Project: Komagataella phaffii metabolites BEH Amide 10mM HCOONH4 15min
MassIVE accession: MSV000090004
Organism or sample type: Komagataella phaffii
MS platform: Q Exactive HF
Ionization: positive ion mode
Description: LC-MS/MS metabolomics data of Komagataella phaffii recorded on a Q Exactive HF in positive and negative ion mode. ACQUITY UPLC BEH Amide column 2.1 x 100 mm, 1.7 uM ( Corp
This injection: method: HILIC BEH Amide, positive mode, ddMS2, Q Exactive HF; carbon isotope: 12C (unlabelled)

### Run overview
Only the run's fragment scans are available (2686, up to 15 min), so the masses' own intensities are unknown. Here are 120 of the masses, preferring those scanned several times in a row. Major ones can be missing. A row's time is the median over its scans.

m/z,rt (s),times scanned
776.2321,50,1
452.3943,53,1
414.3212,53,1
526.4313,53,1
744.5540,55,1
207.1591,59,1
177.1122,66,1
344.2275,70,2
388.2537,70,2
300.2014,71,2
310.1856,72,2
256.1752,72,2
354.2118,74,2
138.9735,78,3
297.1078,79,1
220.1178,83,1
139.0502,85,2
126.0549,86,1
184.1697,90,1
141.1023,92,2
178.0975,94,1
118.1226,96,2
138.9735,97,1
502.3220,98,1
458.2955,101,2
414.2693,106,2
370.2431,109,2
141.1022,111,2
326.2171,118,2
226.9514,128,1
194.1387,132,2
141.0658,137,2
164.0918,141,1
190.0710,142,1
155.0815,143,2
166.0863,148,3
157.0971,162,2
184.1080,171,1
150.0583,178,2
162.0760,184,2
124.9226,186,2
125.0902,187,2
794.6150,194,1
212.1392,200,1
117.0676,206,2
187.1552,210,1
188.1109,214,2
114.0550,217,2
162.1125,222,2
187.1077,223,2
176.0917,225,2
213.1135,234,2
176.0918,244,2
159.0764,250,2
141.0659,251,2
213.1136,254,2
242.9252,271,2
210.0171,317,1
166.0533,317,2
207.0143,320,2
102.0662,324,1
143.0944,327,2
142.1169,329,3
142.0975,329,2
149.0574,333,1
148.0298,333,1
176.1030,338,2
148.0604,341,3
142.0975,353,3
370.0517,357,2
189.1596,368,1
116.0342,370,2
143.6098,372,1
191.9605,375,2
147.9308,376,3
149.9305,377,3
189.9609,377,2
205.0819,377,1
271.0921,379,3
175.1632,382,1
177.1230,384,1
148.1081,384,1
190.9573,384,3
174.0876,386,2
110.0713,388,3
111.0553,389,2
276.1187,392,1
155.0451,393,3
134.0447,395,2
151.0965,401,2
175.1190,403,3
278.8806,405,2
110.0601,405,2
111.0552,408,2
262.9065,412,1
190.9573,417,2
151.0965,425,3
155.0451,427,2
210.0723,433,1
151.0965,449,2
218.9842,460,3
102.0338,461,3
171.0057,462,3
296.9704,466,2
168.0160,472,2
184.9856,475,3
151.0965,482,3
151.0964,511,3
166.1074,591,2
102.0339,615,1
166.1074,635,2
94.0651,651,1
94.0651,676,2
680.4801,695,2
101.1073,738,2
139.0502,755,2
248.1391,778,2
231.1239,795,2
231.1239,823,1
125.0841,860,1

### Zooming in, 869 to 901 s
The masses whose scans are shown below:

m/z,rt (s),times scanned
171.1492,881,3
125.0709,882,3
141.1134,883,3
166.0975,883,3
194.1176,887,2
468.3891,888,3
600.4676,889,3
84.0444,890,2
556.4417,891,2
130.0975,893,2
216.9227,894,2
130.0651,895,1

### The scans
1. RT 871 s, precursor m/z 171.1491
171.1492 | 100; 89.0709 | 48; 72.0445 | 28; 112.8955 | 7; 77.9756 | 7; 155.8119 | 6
Likely formula C9H18N2O ([M+H]+, ion C9H19N2O+). Confidence 0.93.
Structure candidates for C9H18N2O [M+H]+, most likely first: 25% 3-Cyclohexyl-1,1-dimethylurea, CN(C)C(=O)NC1CCCCC1 | 75% something else
Peak formulas, by exact mass: 171.1492: C9H19N2O+ precursor | 89.0709: C3H9N2O+ (C6H10 lost) | 72.0445: C3H6NO+ (C6H13N lost)

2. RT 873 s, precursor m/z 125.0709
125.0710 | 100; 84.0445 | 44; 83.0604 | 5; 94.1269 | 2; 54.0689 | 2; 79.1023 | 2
Composition C6H9N2O+; not identified further. Confidence 0.99.
Peak formulas, by exact mass: 125.0710: C6H9N2O+ precursor | 84.0445: C4H6NO+ (C2H3N lost) | 83.0604: C4H7N2+ (C2H2O lost)

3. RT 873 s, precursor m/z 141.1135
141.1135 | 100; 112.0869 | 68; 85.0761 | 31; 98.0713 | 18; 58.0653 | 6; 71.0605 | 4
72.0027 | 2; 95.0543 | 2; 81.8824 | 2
Neutral formula C6H12N4 ([M+H]+); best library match Methenamine, SMILES C1N2CN3CN1CN(C2)C3. Belongs to Organoheterocyclic compounds > Triazinanes.
Peak formulas, by exact mass: 141.1135: C6H13N4+ precursor | 112.0869: C5H10N3+ (CH3N lost) | 98.0713: C4H8N3+ (C2H5N lost) | 85.0761: C4H9N2+ (C2H4N2 lost) | 71.0605: C3H7N2+ (C3H6N2 lost) | 58.0653: C3H8N+ (C3H5N3 lost)

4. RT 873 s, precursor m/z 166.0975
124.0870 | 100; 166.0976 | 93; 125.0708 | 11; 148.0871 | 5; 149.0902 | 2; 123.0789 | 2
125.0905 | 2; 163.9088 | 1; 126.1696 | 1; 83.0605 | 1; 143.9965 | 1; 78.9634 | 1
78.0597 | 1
Likely formula C8H11N3O ([M+H]+, ion C8H12N3O+). Confidence 0.99. Class: Organonitrogen compounds.
Structure candidates for C8H11N3O [M+H]+, most likely first: 5% N-(4,6-dimethylpyrimidin-2-yl)acetamide, CC(=O)Nc1nc(C)cc(C)n1 | 5% N-(2,5-dimethylpyrimidin-4-yl)acetamide, CC(=O)Nc1nc(C)ncc1C (in silico) | 90% something else
Peak formulas, by exact mass: 166.0976: C8H12N3O+ precursor | 148.0871: C8H10N3+ (H2O lost) | 125.0708: C6H9N2O+ (C2H3N lost) | 124.0870: C6H10N3+ (C2H2O lost)

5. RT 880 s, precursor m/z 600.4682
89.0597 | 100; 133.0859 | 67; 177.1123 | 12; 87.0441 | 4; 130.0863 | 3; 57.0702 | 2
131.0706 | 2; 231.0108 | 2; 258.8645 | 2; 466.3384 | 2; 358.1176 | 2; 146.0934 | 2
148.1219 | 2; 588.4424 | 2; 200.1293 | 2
Polidocanol, CCCCCCCCCCCCOCCOCCOCCOCCOCCOCCOCCOCCOCCO or a close isomer (C30H62O10, [M+NH4]+). Confidence 0.98.
Structure candidates for C30H62O10 [M+NH4]+, most likely first: 44% Polidocanol, CCCCCCCCCCCCOCCOCCOCCOCCOCCOCCOCCOCCOCCO | 56% something else
Peak formulas, by exact mass: 177.1123: C8H17O4+ | 133.0859: C6H13O3+ | 89.0597: C4H9O2+

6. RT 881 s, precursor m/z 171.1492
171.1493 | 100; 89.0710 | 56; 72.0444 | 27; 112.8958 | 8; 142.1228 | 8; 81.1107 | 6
Likely formula C9H18N2O ([M+H]+, ion C9H19N2O+). Confidence 0.93.
Structure candidates for C9H18N2O [M+H]+, most likely first: 15% 3-Cyclohexyl-1,1-dimethylurea, CN(C)C(=O)NC1CCCCC1 | 4% 3-butyl-2,3,6,7-tetrahydro-1,4-oxazepin-5-amine, CCCCC1COCCC(N)=N1 | 81% something else
Peak formulas, by exact mass: 171.1493: C9H19N2O+ precursor | 142.1228: C8H16NO+ (CH3N lost) | 89.0710: C3H9N2O+ (C6H10 lost) | 72.0444: C3H6NO+ (C6H13N lost)

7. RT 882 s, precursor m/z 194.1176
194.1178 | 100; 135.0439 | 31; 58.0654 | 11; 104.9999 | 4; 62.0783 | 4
Likely formula C11H15NO2 ([M+H]+, ion C11H16NO2+). Confidence 0.93.
Structure candidates for C11H15NO2 [M+H]+, most likely first: 14% 1,3-Benzodioxolylbutanamine, CCC(N)Cc1ccc2c(c1)OCO2 | 86% something else
Peak formulas, by exact mass: 194.1178: C11H16NO2+ precursor | 135.0439: C8H7O2+ (C3H9N lost) | 58.0654: C3H8N+

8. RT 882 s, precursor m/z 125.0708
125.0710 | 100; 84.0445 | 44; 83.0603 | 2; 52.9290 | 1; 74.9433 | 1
Composition C6H9N2O+; not identified further. Confidence 0.99.
Peak formulas, by exact mass: 125.0710: C6H9N2O+ precursor | 84.0445: C4H6NO+ (C2H3N lost) | 83.0603: C4H7N2+ (C2H2O lost)

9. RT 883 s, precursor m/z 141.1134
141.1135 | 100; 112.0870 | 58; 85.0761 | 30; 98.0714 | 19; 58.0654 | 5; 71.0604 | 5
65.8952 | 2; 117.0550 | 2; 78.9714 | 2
Putatively Methenamine (C6H12N4, [M+H]+): C1N2CN3CN1CN(C2)C3.
Peak formulas, by exact mass: 141.1135: C6H13N4+ precursor | 112.0870: C5H10N3+ (CH3N lost) | 98.0714: C4H8N3+ (C2H5N lost) | 85.0761: C4H9N2+ (C2H4N2 lost) | 71.0604: C3H7N2+ (C3H6N2 lost) | 58.0654: C3H8N+ (C3H5N3 lost)

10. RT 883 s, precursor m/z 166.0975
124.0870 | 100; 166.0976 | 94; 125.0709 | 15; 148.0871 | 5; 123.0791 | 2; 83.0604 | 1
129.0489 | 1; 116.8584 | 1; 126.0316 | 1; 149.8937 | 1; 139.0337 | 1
Likely formula C8H11N3O ([M+H]+, ion C8H12N3O+). Confidence 0.99. Class: Organonitrogen compounds.
Structure candidates for C8H11N3O [M+H]+, most likely first: 5% N-(4,6-dimethylpyrimidin-2-yl)acetamide, CC(=O)Nc1nc(C)cc(C)n1 | 5% N-(2,5-dimethylpyrimidin-4-yl)acetamide, CC(=O)Nc1nc(C)ncc1C (in silico) | 90% something else
Peak formulas, by exact mass: 166.0976: C8H12N3O+ precursor | 148.0871: C8H10N3+ (H2O lost) | 125.0709: C6H9N2O+ (C2H3N lost) | 124.0870: C6H10N3+ (C2H2O lost)

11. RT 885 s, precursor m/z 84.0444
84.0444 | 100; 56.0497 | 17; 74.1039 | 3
Composition C4H6NO+; not identified further. May be an in-source fragment. Confidence 0.93.
Peak formulas, by exact mass: 84.0444: C4H6NO+ precursor | 56.0497: C3H6N+ (CO lost)

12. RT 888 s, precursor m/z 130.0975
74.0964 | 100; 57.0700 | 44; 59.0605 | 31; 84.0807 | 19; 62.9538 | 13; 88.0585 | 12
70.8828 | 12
Composition C5H12N3O+; not identified further. Confidence 0.99.
Peak formulas, by exact mass: 74.0964: C4H12N+ (CN2O lost) | 59.0605: C2H7N2+ (C3H5NO lost) | 57.0700: C4H9+ (CH3N3O lost)

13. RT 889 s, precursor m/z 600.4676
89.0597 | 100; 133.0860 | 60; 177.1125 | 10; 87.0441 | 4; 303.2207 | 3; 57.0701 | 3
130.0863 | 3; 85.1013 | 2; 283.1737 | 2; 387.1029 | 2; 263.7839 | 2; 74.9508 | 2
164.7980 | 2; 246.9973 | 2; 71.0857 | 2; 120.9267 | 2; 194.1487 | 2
Polidocanol, CCCCCCCCCCCCOCCOCCOCCOCCOCCOCCOCCOCCOCCO or a close isomer (C30H62O10, [M+NH4]+). Confidence 0.92.
Structure candidates for C30H62O10 [M+NH4]+, most likely first: 42% Polidocanol, CCCCCCCCCCCCOCCOCCOCCOCCOCCOCCOCCOCCOCCO | 58% something else
Peak formulas, by exact mass: 177.1125: C8H17O4+ | 133.0860: C6H13O3+ | 89.0597: C4H9O2+ | 87.0441: C4H7O2+

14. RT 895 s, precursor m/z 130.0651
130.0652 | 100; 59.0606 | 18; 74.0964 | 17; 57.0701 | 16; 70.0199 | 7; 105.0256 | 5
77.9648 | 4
Ion formula probably C9H8N+.

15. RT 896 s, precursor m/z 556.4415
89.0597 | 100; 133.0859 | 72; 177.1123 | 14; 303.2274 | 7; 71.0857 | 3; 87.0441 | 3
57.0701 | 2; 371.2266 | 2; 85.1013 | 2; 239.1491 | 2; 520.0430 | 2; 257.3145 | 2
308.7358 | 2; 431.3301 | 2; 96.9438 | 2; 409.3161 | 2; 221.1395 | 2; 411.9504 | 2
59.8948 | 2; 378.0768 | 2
Tentatively Octaethylene glycol monododecyl ether, CCCCCCCCCCCCOCCOCCOCCOCCOCCOCCOCCOCCO or a related isomer (C28H58O9, [M+NH4]+). Confidence 0.52.
Structure candidates for C28H58O9 [M+NH4]+, most likely first: 41% Octaethylene glycol monododecyl ether, CCCCCCCCCCCCOCCOCCOCCOCCOCCOCCOCCOCCO | 59% something else
Peak formulas, by exact mass: 177.1123: C8H17O4+ | 133.0859: C6H13O3+ | 89.0597: C4H9O2+

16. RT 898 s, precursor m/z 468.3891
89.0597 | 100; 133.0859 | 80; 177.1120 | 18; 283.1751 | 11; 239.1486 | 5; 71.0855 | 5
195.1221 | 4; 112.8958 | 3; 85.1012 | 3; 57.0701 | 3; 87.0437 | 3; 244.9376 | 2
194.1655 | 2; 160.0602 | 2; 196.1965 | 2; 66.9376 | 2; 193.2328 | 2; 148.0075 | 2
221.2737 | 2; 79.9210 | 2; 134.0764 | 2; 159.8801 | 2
Likely formula C24H50O7 ([M+NH4]+, ion C24H54NO7+). Confidence 0.82. Class: Organooxygen compounds.
Structure candidates for C24H50O7 [M+NH4]+, most likely first: 21% Hexaethylene glycol monododecyl ether, CCCCCCCCCCCCOCCOCCOCCOCCOCCOCCO | 5% CCCCCCCCCCC(C)OCCOCCOCCOCCOCCOCCO (in silico) | 74% something else
Peak formulas, by exact mass: 283.1751: C12H27O7+ | 239.1486: C10H23O6+ | 71.0855: C5H11+

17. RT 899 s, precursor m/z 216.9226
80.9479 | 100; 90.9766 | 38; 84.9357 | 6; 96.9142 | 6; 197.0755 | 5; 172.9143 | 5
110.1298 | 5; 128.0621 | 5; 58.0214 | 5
Likely inorganic or metal-containing ion. Confidence 0.65.

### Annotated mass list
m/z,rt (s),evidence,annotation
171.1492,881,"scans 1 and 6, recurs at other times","probably C9H18N2O [M+H]+ (perhaps background, or a peak's tail)"
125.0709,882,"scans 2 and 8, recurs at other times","C6H9N2O+ (perhaps background, or a peak's tail)"
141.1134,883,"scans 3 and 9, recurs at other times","putatively Methenamine, C6H12N4 [M+H]+, usually a lab contaminant (perhaps background, or a peak's tail)"
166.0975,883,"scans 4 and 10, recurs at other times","probably C8H11N3O [M+H]+ (perhaps background, or a peak's tail)"
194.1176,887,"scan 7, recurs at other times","probably C11H15NO2 [M+H]+ (perhaps background, or a peak's tail)"
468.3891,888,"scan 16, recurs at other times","probably C24H50O7 [M+NH4]+ (perhaps background, or a peak's tail)"
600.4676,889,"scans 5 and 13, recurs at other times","Polidocanol or an isomer, C30H62O10 [M+NH4]+, usually a lab contaminant (perhaps background, or a peak's tail)"
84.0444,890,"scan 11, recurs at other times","probably C4H6NO+ (perhaps background, or a peak's tail)"
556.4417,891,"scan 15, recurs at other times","tentatively Octaethylene glycol monododecyl ether or an isomer, C28H58O9 [M+NH4]+, usually a lab contaminant (perhaps background, or a peak's tail)"
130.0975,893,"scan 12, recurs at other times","C5H12N3O+ (perhaps background, or a peak's tail)"
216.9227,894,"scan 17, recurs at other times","probably an inorganic or metal-containing ion (perhaps background, or a peak's tail)"
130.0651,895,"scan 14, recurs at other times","tentatively C9H8N+ (perhaps background, or a peak's tail)"